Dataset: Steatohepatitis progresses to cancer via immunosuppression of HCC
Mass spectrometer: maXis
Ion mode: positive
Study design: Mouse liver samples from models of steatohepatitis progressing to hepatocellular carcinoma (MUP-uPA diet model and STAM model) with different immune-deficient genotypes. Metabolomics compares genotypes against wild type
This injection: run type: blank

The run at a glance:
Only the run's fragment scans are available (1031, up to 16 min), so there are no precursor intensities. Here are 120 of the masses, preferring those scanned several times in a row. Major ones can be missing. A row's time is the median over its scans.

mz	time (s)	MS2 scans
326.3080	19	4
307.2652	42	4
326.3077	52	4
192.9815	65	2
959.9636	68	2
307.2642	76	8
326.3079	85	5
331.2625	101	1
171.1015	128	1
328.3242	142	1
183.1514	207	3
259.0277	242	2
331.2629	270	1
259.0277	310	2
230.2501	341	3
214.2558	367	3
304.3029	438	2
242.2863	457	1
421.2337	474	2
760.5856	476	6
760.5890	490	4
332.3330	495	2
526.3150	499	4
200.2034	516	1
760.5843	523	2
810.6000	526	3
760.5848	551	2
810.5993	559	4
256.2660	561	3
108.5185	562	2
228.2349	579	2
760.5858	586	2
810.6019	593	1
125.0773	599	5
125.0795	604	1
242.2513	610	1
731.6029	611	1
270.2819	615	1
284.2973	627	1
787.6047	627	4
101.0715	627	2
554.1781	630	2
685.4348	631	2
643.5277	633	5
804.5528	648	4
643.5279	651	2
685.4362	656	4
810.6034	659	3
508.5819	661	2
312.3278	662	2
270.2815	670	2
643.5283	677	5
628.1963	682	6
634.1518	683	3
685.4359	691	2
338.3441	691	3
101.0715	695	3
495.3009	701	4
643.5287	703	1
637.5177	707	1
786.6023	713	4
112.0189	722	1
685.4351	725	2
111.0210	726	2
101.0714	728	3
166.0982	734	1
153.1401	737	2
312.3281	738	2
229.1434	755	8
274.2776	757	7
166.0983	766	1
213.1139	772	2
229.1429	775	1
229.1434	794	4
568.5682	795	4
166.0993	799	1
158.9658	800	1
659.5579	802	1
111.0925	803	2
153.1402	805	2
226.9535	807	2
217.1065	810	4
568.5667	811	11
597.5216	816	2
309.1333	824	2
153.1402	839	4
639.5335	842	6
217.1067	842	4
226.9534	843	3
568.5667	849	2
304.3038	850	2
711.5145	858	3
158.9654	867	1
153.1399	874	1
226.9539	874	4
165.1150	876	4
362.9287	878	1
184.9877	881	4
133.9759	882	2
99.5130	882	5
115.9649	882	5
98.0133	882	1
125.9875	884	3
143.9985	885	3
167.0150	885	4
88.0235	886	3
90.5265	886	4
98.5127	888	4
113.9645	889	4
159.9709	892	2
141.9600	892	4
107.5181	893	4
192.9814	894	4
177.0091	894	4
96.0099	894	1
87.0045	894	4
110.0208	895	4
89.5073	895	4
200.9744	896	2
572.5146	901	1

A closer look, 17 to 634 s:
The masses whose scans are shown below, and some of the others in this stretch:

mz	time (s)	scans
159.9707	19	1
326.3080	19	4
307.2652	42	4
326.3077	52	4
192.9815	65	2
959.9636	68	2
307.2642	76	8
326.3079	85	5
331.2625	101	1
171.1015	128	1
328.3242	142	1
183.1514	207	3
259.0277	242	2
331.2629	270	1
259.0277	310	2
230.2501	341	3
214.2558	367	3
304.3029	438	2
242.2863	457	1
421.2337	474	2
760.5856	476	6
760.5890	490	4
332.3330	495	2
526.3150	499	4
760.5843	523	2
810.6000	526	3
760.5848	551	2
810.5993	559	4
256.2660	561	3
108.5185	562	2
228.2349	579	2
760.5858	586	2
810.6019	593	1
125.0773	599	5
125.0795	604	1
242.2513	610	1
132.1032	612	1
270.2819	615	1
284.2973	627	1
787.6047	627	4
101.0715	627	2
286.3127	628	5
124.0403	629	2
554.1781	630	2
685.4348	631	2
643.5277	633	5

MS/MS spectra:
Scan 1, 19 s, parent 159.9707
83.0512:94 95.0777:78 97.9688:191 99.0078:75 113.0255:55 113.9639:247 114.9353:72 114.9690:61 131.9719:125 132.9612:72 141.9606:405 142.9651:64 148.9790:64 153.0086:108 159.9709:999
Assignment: Reads as inorganic or metal-containing ion.

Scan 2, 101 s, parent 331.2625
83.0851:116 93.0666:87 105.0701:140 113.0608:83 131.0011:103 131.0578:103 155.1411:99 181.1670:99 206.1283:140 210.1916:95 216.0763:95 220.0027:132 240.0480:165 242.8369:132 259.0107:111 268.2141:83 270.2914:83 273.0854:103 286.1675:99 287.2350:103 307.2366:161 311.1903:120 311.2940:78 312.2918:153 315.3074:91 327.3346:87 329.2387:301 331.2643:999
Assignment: Ion formula probably C20H36NaO2+. Another ion of the same compound would help confirm this.

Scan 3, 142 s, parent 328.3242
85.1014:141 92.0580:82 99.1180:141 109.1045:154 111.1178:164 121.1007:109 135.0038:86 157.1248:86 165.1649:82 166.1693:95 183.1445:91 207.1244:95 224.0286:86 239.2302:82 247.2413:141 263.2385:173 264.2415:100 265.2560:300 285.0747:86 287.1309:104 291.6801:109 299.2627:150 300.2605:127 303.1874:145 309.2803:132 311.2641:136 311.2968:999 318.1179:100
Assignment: Ion formula probably C20H42NO2+. A better scan would help confirm this.

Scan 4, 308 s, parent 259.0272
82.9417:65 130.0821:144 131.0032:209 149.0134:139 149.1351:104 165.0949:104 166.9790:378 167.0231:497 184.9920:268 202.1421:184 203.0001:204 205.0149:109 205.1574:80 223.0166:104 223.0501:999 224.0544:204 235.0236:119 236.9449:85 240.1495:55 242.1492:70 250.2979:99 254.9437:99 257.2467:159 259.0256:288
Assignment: Reads as iron adduct ion (FeC9H15O5+). A better scan would help confirm this.

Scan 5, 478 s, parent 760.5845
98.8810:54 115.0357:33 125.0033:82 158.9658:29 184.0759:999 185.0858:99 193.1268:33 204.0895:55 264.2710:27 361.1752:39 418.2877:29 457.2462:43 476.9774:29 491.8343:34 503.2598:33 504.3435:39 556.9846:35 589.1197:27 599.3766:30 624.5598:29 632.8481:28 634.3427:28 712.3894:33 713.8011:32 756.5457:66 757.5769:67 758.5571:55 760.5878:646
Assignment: Probably PC 34:1, C42H82NO8P, as [M+H]+.

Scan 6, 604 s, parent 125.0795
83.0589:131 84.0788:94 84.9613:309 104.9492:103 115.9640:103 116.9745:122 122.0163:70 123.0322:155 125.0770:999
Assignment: Reads as inorganic or metal-containing ion. A better scan would help confirm this.

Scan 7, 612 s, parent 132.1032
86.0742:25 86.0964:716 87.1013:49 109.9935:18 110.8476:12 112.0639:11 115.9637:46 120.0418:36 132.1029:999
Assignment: [M+H]+ of C6H13NO2; a weak lead is Leucine, CC(C)CC(N)C(=O)O or something close to it.

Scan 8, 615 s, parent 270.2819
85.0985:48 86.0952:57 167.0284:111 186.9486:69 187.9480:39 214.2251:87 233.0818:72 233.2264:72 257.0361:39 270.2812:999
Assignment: Ion formula probably C17H36NO+. A better scan would help confirm this.

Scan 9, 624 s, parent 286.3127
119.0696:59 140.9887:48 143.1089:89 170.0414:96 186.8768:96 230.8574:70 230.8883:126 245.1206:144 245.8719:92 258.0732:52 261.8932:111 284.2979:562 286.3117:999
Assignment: Ion formula probably C18H40NO+. A better scan would help confirm this.

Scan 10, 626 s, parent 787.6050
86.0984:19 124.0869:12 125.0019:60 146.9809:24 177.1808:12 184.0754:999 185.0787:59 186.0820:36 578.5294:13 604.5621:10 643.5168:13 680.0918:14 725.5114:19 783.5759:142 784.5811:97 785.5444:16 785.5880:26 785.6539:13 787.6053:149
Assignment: Ion formula probably C44H85NO8P+. The selected precursor is its M+1 isotope peak.

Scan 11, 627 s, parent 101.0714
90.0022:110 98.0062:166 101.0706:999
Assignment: Likely formula C4H8N2O ([M+H]+, ion C4H9N2O+).

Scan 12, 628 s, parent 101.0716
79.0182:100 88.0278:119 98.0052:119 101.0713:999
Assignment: Ion formula probably C4H9N2O+. A better scan would help confirm this.

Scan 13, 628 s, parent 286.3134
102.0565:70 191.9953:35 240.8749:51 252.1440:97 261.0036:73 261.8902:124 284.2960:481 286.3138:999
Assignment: Formula candidates: C18H40NO+ 0.09.

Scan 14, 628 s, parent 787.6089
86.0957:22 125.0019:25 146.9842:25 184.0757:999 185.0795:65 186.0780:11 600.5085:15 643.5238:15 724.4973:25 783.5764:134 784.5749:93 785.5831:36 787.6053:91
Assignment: Ion formula probably C44H85NO8P+. The selected precursor is its M+1 isotope peak.

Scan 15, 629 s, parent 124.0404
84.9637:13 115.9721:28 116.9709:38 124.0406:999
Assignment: Ion formula probably C6H6NO2+. A better scan would help confirm this.

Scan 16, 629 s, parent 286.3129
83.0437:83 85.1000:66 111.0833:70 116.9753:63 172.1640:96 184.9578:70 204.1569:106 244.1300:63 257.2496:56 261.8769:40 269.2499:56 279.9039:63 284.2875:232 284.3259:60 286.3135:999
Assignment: Ion formula probably C18H40NO+. A better scan would help confirm this.

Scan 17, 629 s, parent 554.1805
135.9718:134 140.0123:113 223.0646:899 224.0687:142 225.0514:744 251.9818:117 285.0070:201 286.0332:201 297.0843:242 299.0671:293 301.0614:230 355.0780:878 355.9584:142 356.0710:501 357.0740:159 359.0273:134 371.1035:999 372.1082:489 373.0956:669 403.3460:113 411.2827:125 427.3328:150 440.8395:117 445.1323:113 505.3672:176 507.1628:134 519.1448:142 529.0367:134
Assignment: Reads as siloxane background ion. A better scan would help confirm this.

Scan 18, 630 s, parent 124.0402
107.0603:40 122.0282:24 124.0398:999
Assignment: Composition C6H6NO2+; not identified further. A better scan would help confirm this.

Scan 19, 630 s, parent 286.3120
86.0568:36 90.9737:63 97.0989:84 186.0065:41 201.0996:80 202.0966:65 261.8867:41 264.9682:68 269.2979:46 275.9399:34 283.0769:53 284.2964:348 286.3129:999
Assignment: Ion formula probably C18H40NO+. A better scan would help confirm this.

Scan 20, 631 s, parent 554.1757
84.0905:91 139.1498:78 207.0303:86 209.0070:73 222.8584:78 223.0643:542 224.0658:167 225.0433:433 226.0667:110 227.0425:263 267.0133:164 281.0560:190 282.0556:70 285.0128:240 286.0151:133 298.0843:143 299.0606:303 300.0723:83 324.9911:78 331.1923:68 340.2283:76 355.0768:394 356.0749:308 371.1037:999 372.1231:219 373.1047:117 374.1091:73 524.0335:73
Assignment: Reads as siloxane background ion.

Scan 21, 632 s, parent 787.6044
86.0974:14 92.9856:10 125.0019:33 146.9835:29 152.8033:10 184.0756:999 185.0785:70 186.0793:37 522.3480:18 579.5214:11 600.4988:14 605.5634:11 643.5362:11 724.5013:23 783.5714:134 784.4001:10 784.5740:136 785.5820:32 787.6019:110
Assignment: Ion formula probably C44H85NO8P+. The selected precursor is its M+1 isotope peak.

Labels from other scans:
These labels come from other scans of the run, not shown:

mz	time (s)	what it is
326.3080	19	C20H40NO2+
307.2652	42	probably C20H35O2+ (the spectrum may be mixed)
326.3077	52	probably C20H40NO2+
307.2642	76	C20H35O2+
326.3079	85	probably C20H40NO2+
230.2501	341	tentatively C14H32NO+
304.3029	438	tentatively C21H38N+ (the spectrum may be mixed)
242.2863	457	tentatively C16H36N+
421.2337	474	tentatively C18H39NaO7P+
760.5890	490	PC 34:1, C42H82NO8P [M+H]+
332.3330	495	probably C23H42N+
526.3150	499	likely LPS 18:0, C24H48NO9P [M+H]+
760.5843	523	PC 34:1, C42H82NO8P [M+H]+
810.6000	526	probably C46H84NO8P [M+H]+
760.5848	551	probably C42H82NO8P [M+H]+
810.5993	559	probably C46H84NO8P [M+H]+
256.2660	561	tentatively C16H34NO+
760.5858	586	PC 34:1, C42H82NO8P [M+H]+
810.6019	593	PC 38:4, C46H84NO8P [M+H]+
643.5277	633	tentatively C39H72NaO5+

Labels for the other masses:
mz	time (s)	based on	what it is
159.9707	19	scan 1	probably an inorganic or metal-containing ion
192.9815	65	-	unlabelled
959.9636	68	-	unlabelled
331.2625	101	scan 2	tentatively C20H36NaO2+
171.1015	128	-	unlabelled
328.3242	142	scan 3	tentatively C20H42NO2+
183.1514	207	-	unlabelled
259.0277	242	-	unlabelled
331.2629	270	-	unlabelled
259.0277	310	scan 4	probably an iron adduct ion
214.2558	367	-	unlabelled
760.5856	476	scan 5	likely PC 34:1, C42H82NO8P [M+H]+
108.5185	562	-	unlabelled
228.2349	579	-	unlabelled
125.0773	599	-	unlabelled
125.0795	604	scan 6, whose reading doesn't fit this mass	unlabelled
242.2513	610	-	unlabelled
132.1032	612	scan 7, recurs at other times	tentatively Leucine or an isomer, C6H13NO2 [M+H]+ (perhaps background, or a peak's tail)
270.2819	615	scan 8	tentatively C17H36NO+
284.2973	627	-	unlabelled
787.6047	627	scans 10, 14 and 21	perhaps an isotope peak of C44H85NO8P+
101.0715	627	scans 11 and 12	probably C4H8N2O [M+H]+
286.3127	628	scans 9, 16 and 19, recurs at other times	tentatively C18H40NO+ (perhaps background, or a peak's tail)
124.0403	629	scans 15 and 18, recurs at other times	tentatively C6H6NO2+ (perhaps background, or a peak's tail)
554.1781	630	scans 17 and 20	probably a siloxane background ion
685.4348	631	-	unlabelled